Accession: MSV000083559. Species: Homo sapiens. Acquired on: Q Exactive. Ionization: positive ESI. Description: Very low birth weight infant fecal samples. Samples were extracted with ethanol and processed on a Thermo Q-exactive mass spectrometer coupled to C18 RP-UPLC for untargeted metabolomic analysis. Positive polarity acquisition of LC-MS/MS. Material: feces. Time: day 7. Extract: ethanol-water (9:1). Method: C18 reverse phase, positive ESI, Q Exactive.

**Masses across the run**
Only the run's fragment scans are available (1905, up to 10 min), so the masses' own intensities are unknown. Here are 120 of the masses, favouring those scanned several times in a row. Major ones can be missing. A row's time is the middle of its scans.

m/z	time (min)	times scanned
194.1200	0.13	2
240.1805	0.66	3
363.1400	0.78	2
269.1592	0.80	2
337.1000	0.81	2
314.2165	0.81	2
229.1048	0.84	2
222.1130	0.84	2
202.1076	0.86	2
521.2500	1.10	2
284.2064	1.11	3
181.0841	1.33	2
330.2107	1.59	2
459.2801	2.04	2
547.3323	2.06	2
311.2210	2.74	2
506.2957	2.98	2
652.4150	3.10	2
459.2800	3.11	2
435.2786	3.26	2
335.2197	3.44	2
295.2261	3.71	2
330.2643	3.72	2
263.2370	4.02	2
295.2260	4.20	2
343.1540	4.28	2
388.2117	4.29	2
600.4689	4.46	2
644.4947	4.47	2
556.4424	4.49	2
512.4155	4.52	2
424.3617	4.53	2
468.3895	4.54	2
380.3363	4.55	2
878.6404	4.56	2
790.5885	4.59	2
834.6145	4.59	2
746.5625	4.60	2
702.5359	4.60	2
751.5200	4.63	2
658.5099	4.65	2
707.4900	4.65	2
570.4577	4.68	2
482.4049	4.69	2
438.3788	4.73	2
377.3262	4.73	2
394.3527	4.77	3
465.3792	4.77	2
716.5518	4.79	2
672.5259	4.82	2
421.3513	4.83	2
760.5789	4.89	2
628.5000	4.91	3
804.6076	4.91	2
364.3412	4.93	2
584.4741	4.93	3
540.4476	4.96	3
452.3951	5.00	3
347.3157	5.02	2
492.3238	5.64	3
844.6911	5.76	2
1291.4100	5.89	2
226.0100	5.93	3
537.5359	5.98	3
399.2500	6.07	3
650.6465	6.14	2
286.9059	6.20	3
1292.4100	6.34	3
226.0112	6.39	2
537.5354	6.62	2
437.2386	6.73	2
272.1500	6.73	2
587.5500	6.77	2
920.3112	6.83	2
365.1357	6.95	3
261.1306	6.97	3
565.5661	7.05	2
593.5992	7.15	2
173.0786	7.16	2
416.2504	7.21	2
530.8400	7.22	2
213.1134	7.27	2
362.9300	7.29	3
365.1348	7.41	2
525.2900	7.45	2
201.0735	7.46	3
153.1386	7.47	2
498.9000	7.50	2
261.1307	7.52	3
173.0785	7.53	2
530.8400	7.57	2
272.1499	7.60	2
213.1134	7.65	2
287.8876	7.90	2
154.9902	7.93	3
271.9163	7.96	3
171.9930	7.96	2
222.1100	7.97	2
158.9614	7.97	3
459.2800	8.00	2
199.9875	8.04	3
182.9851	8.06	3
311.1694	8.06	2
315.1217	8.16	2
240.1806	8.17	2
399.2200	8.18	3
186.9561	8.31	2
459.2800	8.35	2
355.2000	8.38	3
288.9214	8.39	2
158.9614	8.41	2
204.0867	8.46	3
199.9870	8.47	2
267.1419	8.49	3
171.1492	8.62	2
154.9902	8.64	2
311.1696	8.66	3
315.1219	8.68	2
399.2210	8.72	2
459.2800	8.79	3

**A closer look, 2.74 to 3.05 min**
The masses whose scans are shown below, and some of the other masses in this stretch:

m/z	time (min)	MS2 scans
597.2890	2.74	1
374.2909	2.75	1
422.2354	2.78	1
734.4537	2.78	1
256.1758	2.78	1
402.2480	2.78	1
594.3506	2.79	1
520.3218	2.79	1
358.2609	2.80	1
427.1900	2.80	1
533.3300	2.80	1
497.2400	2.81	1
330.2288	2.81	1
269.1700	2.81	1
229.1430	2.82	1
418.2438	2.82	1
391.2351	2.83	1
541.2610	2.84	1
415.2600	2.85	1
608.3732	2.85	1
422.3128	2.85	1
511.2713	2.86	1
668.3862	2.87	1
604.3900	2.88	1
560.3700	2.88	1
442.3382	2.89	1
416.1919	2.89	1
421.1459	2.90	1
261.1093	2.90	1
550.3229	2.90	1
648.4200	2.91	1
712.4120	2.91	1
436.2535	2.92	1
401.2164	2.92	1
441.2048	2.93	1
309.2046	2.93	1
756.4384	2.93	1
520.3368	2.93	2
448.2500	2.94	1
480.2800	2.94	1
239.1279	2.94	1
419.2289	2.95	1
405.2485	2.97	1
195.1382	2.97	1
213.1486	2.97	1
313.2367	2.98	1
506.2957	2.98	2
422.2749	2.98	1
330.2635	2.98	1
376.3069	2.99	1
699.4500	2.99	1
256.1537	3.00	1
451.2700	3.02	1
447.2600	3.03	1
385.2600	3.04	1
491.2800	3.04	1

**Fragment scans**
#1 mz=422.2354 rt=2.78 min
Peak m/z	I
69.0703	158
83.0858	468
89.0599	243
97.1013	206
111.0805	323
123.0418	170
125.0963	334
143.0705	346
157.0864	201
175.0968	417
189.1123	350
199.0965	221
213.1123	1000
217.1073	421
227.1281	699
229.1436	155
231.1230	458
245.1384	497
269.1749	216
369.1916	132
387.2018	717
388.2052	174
Best ion formula, uncertain: C19H36NO9+.
Peak assignments:
69.0703 = C5H9+
83.0858 = C6H11+
89.0599 = C4H9O2+
97.1013 = C7H13+
111.0805 = C7H11O+
125.0963 = C8H13O+
143.0705 = C7H11O3+
157.0864 = C8H13O3+
175.0968 = C8H15O4+
189.1123 = C9H17O4+
199.0965 = C10H15O4+
213.1123 = C11H17O4+
217.1073 = C10H17O5+
227.1281 = C12H19O4+
229.1436 = C12H21O4+
231.1230 = C11H19O5+
245.1384 = C12H21O5+
269.1749 = C15H25O4+
369.1916 = C19H29O7+ (2 H2O + NH3 lost)
387.2018 = C19H31O8+ (H2O + NH3 lost)

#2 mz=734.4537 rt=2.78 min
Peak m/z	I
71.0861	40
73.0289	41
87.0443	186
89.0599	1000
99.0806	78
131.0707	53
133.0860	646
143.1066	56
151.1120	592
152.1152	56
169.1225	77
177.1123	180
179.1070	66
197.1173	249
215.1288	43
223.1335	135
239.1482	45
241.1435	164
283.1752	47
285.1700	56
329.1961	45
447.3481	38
Small ions: 131.0707 C6H11O3+, 89.0599 C4H9O2+, 87.0443 C4H7O2+. Candidate ion formulas, none certain: C33H68NO16+ 0.10. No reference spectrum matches.

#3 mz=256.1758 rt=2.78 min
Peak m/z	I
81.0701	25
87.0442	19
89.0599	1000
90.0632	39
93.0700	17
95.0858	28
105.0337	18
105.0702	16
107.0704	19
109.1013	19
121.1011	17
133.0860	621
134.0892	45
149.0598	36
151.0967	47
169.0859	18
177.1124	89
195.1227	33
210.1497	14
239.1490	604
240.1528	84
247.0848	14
Likely pentaethylene glycol, OCCOCCOCCOCCOCCO (C10H22O6, [M+NH4]+). Likely class: Organooxygen compounds.
Structure candidates for C10H22O6 [M+NH4]+, most likely first:
pentaethylene glycol, OCCOCCOCCOCCOCCO (0.90)
none of these (0.10)
Peak assignments:
89.0599 = C4H9O2+
151.0967 = C6H15O4+
177.1124 = C8H17O4+
239.1490 = C10H23O6+ (NH3 lost)

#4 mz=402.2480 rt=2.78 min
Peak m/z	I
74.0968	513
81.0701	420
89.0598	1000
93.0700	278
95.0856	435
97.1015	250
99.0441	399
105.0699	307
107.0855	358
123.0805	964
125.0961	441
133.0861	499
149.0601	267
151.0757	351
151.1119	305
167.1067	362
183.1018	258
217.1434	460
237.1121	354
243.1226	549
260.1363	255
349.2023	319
Best ion formula, uncertain: C20H36NO7+.
Peak assignments:
81.0701 = C6H9+
89.0598 = C4H9O2+
93.0700 = C7H9+
95.0856 = C7H11+
97.1015 = C7H13+
99.0441 = C5H7O2+
105.0699 = C8H9+
107.0855 = C8H11+
123.0805 = C8H11O+
125.0961 = C8H13O+
149.0601 = C9H9O2+
151.0757 = C9H11O2+
151.1119 = C10H15O+
167.1067 = C10H15O2+
183.1018 = C10H15O3+
217.1434 = C11H21O4+
243.1226 = C12H19O5+
349.2023 = C20H29O5+ (2 H2O + NH3 lost)

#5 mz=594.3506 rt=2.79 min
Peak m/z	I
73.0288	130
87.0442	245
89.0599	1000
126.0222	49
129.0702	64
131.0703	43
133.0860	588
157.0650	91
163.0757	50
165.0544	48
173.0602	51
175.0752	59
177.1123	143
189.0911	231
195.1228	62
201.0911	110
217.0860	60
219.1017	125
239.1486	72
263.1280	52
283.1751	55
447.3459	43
Small ions: 129.0702 C10H9+, 89.0599 C4H9O2+, 87.0442 C4H7O2+, 73.0288 C3H5O2+. No confident formula. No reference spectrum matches.

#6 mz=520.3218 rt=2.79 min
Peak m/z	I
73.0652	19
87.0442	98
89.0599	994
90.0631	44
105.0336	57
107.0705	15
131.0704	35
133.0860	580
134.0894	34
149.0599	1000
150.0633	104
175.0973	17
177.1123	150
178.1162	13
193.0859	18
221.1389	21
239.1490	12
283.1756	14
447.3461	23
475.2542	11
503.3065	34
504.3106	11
Small ions: 89.0599 C4H9O2+, 87.0442 C4H7O2+. No confident formula. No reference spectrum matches.

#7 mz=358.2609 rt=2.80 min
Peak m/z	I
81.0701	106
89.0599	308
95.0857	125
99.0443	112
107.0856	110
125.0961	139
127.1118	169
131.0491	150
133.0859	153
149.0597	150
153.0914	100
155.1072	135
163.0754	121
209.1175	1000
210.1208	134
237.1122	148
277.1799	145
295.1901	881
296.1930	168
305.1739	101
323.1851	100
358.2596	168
Best ion formula, uncertain: C19H36NO5+. This scan alone may not settle the call.
Peak assignments:
81.0701 = C6H9+
95.0857 = C7H11+
99.0443 = C5H7O2+
107.0856 = C8H11+
125.0961 = C8H13O+
127.1118 = C8H15O+
131.0491 = C9H7O+
149.0597 = C9H9O2+
153.0914 = C9H13O2+
155.1072 = C9H15O2+
163.0754 = C10H11O2+
277.1799 = C17H25O3+
295.1901 = C17H27O4+
358.2596 = C19H36NO5+ (precursor)

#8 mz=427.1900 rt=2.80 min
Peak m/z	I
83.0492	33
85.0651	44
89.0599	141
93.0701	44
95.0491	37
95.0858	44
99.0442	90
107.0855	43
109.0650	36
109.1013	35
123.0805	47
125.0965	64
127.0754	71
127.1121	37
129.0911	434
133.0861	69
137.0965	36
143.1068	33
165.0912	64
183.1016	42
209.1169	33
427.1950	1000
Small ions: 125.0965 C8H13O+, 109.1013 C8H13+, 107.0855 C8H11+, 95.0858 C7H11+, 93.0701 C7H9+, 89.0599 C4H9O2+. No confident formula. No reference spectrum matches.

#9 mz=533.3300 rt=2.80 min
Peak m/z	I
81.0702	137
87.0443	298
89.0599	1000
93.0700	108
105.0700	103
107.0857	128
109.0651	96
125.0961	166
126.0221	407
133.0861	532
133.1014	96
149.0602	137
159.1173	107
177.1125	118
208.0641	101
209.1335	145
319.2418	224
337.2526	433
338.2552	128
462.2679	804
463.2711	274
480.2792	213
[M+NH4]+ of C26H45NO7S; a weak lead is taurohyocholic acid, CC(CCC(=O)NCCS(=O)(=O)O)C1CCC2C3C(O)C(O)C4CC(O)CCC4(C)C3CCC12C or something close to it. Likely class: Steroids and steroid derivatives.
Structure candidates for C26H45NO7S [M+NH4]+, most likely first:
taurohyocholic acid, CC(CCC(=O)NCCS(=O)(=O)O)C1CCC2C3C(O)C(O)C4CC(O)CCC4(C)C3CCC12C (0.11)
CC(CCC(=O)NCCS(=O)(=O)O)C1CCC2C3(O)CCC4CC(O)CCC4(C)C3CC(O)C12C (0.09)
none of these (0.80)
Peak assignments:
81.0702 = C6H9+
87.0443 = C4H7O2+
93.0700 = C7H9+
105.0700 = C8H9+
107.0857 = C8H11+
109.0651 = C7H9O+
125.0961 = C8H13O+
126.0221 = C2H8NO3S+
149.0602 = C9H9O2+
159.1173 = C12H15+
208.0641 = C7H14NO4S+
209.1335 = C16H17+
462.2679 = C26H40NO4S+
480.2792 = C26H42NO5S+ (2 H2O + NH3 lost)

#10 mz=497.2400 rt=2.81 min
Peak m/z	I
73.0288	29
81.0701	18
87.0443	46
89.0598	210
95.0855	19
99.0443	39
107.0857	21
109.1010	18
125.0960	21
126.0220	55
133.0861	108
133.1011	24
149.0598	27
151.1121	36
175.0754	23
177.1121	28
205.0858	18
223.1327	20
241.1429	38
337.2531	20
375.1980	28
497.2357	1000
Small ions: 109.1010 C8H13+, 107.0857 C8H11+, 95.0855 C7H11+, 89.0598 C4H9O2+, 87.0443 C4H7O2+, 81.0701 C6H9+, 73.0288 C3H5O2+. No confident formula. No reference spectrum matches.

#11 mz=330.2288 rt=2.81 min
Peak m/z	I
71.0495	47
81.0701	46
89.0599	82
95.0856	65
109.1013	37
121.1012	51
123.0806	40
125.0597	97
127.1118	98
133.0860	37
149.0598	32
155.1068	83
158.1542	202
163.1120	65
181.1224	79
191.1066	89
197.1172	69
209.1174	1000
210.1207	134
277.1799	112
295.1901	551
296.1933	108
Ion formula C17H32NO5+; adduct and structure open. Much of the strong signal is not assigned to this ion.

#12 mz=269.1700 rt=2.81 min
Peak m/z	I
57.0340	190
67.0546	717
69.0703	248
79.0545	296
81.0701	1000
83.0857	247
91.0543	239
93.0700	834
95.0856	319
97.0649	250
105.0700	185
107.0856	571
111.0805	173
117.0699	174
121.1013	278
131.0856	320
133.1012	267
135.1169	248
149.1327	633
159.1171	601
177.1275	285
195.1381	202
Small ions: 149.1327 C11H17+, 135.1169 C10H15+, 121.1013 C9H13+, 107.0856 C8H11+, 105.0700 C8H9+, 95.0856 C7H11+, 93.0700 C7H9+, 91.0543 C7H7+, 83.0857 C6H11+, 81.0701 C6H9+, 79.0545 C6H7+, 69.0703 C5H9+, 67.0546 C5H7+, 57.0340 C3H5O+. No confident formula. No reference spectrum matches.

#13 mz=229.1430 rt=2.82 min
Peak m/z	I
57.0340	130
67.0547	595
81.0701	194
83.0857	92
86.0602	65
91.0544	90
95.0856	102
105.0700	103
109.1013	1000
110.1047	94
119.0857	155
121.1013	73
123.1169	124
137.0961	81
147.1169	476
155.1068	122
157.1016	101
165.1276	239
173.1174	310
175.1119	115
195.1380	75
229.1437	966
Ion formula C12H21O4+; adduct and structure open.
Peak assignments:
57.0340 = C3H5O+
67.0547 = C5H7+
81.0701 = C6H9+
83.0857 = C6H11+
91.0544 = C7H7+
95.0856 = C7H11+
105.0700 = C8H9+
109.1013 = C8H13+
119.0857 = C9H11+
121.1013 = C9H13+
123.1169 = C9H15+
137.0961 = C9H13O+ (C3H8O3 lost)
147.1169 = C11H15+
155.1068 = C9H15O2+ (C3H6O2 lost)
157.1016 = C12H13+
165.1276 = C11H17O+ (CH2O2 + H2O lost)
173.1174 = C9H17O3+ (C3H4O lost)
175.1119 = C12H15O+ (3 H2O lost)
229.1437 = C12H21O4+ (precursor)

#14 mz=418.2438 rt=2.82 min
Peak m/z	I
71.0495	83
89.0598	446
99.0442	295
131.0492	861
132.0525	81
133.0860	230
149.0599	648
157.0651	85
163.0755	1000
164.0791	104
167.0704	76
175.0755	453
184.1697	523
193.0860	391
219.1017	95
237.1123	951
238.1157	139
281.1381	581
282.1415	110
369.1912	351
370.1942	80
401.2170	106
Ion formula C20H36NO8+; adduct and structure open. This scan alone may not settle the call.
Peak assignments:
71.0495 = C4H7O+
89.0598 = C4H9O2+
99.0442 = C5H7O2+
131.0492 = C9H7O+
149.0599 = C9H9O2+
157.0651 = C11H9O+
163.0755 = C10H11O2+
167.0704 = C9H11O3+
175.0755 = C11H11O2+
184.1697 = C11H22NO+
193.0860 = C11H13O3+
219.1017 = C13H15O3+
369.1912 = C19H29O7+
401.2170 = C20H33O8+ (NH3 lost)

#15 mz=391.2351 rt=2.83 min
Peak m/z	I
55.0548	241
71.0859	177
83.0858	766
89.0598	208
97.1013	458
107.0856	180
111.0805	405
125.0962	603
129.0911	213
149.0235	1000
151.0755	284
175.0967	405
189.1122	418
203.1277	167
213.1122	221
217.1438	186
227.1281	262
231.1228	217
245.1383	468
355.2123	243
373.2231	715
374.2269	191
Best ion formula, uncertain: C19H35O8+.
Peak assignments:
55.0548 = C4H7+
71.0859 = C5H11+
83.0858 = C6H11+
89.0598 = C4H9O2+
97.1013 = C7H13+
107.0856 = C8H11+
111.0805 = C7H11O+
125.0962 = C8H13O+
129.0911 = C7H13O2+
149.0235 = C8H5O3+
151.0755 = C9H11O2+
175.0967 = C8H15O4+
189.1122 = C9H17O4+
203.1277 = C10H19O4+
213.1122 = C11H17O4+
217.1438 = C11H21O4+
227.1281 = C12H19O4+
231.1228 = C11H19O5+
245.1383 = C12H21O5+
355.2123 = C19H31O6+ (2 H2O lost)
373.2231 = C19H33O7+ (H2O lost)

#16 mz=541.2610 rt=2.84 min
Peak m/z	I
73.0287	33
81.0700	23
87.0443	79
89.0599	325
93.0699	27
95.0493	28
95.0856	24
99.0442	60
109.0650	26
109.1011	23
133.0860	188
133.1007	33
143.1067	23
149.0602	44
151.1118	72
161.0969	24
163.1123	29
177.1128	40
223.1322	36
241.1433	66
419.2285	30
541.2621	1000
Small ions: 163.1123 C11H15O+, 109.1011 C8H13+, 95.0856 C7H11+, 93.0699 C7H9+, 89.0599 C4H9O2+, 87.0443 C4H7O2+, 81.0700 C6H9+, 73.0287 C3H5O2+. Candidate ion formulas, none certain: C27H41O11+ 0.12. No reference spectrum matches.

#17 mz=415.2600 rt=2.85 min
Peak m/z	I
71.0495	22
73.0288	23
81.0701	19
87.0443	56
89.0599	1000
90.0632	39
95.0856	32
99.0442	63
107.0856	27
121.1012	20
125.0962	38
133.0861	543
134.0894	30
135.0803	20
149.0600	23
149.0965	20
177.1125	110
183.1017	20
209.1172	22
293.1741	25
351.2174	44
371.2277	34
Small ions: 89.0599 C4H9O2+, 87.0443 C4H7O2+. Candidate ion formulas, none certain: C22H40O5P+ 0.38. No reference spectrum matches.

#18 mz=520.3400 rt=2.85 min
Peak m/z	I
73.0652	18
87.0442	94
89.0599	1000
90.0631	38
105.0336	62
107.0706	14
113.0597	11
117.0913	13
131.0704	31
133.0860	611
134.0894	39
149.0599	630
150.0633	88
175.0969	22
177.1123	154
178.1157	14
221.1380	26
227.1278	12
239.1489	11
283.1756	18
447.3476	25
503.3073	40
Small ions: 89.0599 C4H9O2+, 87.0442 C4H7O2+. No confident formula. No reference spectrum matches.

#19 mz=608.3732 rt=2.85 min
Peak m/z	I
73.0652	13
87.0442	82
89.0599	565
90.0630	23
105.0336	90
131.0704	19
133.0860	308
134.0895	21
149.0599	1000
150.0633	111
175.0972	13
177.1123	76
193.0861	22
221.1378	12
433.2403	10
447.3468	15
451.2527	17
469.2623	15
Small ions: 89.0599 C4H9O2+, 87.0442 C4H7O2+. No confident formula. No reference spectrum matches.

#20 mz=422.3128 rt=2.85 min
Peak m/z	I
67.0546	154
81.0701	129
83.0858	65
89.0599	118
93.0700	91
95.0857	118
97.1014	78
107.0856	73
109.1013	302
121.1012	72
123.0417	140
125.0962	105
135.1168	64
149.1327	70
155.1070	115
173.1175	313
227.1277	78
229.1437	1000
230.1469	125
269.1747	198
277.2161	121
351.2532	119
Likely the lipid MG 18:1;O3 (C21H40O7, [M+NH4]+).
Peak assignments:
67.0546 = C5H7+
81.0701 = C6H9+
83.0858 = C6H11+
89.0599 = C4H9O2+
93.0700 = C7H9+
95.0857 = C7H11+
97.1014 = C7H13+
107.0856 = C8H11+
109.1013 = C8H13+
121.1012 = C9H13+
125.0962 = C8H13O+
135.1168 = C10H15+
149.1327 = C11H17+
155.1070 = C9H15O2+
173.1175 = C9H17O3+
227.1277 = C12H19O4+
229.1437 = C12H21O4+
277.2161 = C18H29O2+
351.2532 = C21H35O4+

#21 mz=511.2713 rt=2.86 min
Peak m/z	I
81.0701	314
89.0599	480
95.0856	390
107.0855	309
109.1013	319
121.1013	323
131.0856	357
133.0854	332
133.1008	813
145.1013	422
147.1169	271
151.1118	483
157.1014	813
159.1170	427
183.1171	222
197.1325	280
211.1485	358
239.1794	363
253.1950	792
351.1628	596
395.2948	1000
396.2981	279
Likely formula C27H42O7S ([M+H]+, ion C27H43O7S+). Likely class: Steroids and steroid derivatives.
Peak assignments:
81.0701 = C6H9+
95.0856 = C7H11+
107.0855 = C8H11+
109.1013 = C8H13+
121.1013 = C9H13+
131.0856 = C10H11+
145.1013 = C11H13+
147.1169 = C11H15+
151.1118 = C10H15O+
157.1014 = C12H13+
159.1170 = C12H15+
183.1171 = C14H15+
197.1325 = C15H17+
211.1485 = C16H19+
239.1794 = C18H23+
253.1950 = C19H25+
351.1628 = C19H27O4S+

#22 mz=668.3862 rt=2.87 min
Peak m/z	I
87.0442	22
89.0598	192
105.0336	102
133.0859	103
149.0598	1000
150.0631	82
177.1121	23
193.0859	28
Likely O=C(OCCOCCOCCOCCOCCOCCOCCOCCOCCOCCOCCOCCO)c1ccccc1 (C31H54O14, [M+NH4]+). Likely class: Benzene and substituted derivatives.
Structure candidates for C31H54O14 [M+NH4]+, most likely first:
O=C(OCCOCCOCCOCCOCCOCCOCCOCCOCCOCCOCCOCCO)c1ccccc1 (0.72)
none of these (0.28)
Peak assignments:
89.0598 = C4H9O2+
105.0336 = C7H5O+ benzoyl
149.0598 = C9H9O2+

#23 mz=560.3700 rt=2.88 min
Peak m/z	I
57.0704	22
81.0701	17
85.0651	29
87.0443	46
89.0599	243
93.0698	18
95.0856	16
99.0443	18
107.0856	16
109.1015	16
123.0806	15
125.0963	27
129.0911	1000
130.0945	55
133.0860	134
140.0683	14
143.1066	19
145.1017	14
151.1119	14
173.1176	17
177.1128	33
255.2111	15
Small ions: 89.0599 C4H9O2+. Candidate ion formulas, none certain: C29H55NO7P+ 0.45. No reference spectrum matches.

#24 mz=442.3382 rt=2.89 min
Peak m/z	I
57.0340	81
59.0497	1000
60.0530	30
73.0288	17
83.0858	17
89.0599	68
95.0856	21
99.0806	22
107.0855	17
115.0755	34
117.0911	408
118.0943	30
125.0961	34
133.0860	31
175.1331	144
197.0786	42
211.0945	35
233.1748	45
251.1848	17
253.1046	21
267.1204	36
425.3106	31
Tentatively PPG (7), CC(O)COC(C)COC(C)COC(C)COC(C)COC(C)COC(C)CO (C21H44O8, [M+NH4]+). Likely class: Organooxygen compounds.
Structure candidates for C21H44O8 [M+NH4]+, most likely first:
PPG (7), CC(O)COC(C)COC(C)COC(C)COC(C)COC(C)COC(C)CO (0.70)
CC(O)COCC(C)OCC(C)OCC(C)OCC(C)OCC(C)OCC(C)O (0.05)
none of these (0.25)
Peak assignments:
57.0340 = C3H5O+
59.0497 = C3H7O+
89.0599 = C4H9O2+
117.0911 = C6H13O2+
175.1331 = C9H19O3+
233.1748 = C12H25O4+

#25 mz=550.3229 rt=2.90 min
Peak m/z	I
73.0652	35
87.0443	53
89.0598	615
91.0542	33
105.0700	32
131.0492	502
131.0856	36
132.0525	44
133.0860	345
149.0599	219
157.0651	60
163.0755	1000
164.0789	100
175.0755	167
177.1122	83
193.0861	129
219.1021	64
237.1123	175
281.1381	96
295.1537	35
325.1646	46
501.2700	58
Likely formula C26H44O11 ([M+NH4]+, ion C26H48NO11+). Likely class: Benzene and substituted derivatives.
Peak assignments:
87.0443 = C4H7O2+
89.0598 = C4H9O2+
131.0492 = C9H7O+
149.0599 = C9H9O2+
157.0651 = C11H9O+
163.0755 = C10H11O2+
175.0755 = C11H11O2+
177.1122 = C8H17O4+
193.0861 = C11H13O3+
219.1021 = C13H15O3+
237.1123 = C13H17O4+
281.1381 = C15H21O5+
501.2700 = C25H41O10+

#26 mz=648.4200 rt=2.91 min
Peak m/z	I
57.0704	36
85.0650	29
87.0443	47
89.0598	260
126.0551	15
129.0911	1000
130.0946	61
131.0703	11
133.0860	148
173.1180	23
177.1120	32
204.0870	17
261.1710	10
Likely formula C29H58O14 ([M+NH4]+, ion C29H62NO14+).
Structure candidates for C29H58O14 [M+NH4]+, most likely first:
CCC(C)C(=O)OCCOCCOCCOCCOCCOCCOCCOCCOCCOCCOCCOCCO (0.18)
CC(C)CC(=O)OCCOCCOCCOCCOCCOCCOCCOCCOCCOCCOCCOCCO (in silico) (0.06)
CCCCC(=O)OCCOCCOCCOCCOCCOCCOCCOCCOCCOCCOCCOCCO (in silico) (0.05)
none of these (0.71)
Peak assignments:
87.0443 = C4H7O2+
89.0598 = C4H9O2+
129.0911 = C7H13O2+

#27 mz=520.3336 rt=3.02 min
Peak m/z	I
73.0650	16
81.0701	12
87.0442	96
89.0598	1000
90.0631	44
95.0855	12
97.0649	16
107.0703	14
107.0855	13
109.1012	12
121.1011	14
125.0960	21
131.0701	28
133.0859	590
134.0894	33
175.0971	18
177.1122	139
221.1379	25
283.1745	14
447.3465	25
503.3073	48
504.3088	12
Putatively undecaethylene glycol (C22H46O12, [M+NH4]+): OCCOCCOCCOCCOCCOCCOCCOCCOCCOCCOCCO. Belongs to Organooxygen compounds.
Peak assignments:
73.0650 = C4H9O+
87.0442 = C4H7O2+
89.0598 = C4H9O2+
131.0701 = C6H11O3+
175.0971 = C8H15O4+
177.1122 = C8H17O4+
221.1379 = C10H21O5+
503.3073 = C22H47O12+ (NH3 lost)

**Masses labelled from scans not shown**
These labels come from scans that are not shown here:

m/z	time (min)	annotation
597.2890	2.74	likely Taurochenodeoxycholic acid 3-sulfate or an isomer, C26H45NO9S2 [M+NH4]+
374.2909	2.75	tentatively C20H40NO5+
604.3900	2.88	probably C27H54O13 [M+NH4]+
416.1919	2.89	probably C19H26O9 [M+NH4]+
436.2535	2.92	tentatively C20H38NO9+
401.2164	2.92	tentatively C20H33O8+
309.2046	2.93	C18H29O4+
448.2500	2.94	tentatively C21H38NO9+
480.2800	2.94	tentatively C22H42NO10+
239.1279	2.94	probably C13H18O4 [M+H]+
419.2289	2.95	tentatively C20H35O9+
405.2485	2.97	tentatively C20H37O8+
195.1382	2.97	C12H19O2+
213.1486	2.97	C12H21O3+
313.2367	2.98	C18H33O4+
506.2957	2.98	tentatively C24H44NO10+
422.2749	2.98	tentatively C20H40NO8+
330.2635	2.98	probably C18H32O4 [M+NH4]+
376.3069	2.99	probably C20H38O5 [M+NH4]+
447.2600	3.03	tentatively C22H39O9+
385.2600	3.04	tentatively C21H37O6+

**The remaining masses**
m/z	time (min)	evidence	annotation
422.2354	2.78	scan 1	tentatively C19H36NO9+
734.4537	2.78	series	likely a PEG-type polymer or detergent, in a series 44.026 Da apart in neutral mass
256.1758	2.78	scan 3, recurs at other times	likely pentaethylene glycol, C10H22O6 [M+NH4]+, usually a lab contaminant (perhaps background, or a peak's tail)
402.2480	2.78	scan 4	tentatively C20H36NO7+
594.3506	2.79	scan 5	unassigned
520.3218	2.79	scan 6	unassigned
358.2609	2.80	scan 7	tentatively C19H36NO5+
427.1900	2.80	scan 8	unassigned
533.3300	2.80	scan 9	tentatively taurohyocholic acid or an isomer, C26H45NO7S [M+NH4]+
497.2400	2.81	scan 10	unassigned
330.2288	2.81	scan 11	probably C17H32NO5+ (the spectrum may be mixed)
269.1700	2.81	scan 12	unassigned
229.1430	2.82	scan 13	C12H21O4+
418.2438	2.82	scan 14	probably C20H36NO8+
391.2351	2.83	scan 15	tentatively C19H35O8+
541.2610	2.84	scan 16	unassigned
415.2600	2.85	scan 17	unassigned
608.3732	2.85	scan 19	unassigned
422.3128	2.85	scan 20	likely MG 18:1;O3, C21H40O7 [M+NH4]+
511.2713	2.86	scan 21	probably C27H42O7S [M+H]+
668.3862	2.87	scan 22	likely O=C(OCCOCCOCCOCCOCCOCCOCCOCCOCCOCCOCCOCCO)c1ccccc1, C31H54O14 [M+NH4]+, usually a lab contaminant
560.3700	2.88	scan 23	unassigned
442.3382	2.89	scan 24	tentatively PPG (7), C21H44O8 [M+NH4]+, usually a lab contaminant
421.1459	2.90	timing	probably [M+Na]+ of the molecule that gives 416.1919 (C19H26O9)
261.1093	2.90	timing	probably [M+Na]+ of the molecule that gives 239.1279 (C13H18O4)
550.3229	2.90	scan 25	probably C26H44O11 [M+NH4]+
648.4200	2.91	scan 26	probably C29H58O14 [M+NH4]+
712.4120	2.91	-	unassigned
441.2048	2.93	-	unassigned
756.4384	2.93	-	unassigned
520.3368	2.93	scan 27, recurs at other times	putatively undecaethylene glycol, C22H46O12 [M+NH4]+, usually a lab contaminant (perhaps background, or a peak's tail)
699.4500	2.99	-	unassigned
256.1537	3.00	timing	probably [M+NH4]+ of the molecule that gives 239.1279 (C13H18O4)
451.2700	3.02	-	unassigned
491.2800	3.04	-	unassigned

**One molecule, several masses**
- At 2.89 min, 2 masses probably come from one molecule, C19H26O9: 416.1919 [M+NH4]+ and 421.1459 [M+Na]+.
- At 2.94 min, 3 masses probably come from one molecule, C13H18O4: 239.1279 [M+H]+, 261.1093 [M+Na]+ and 256.1537 [M+NH4]+.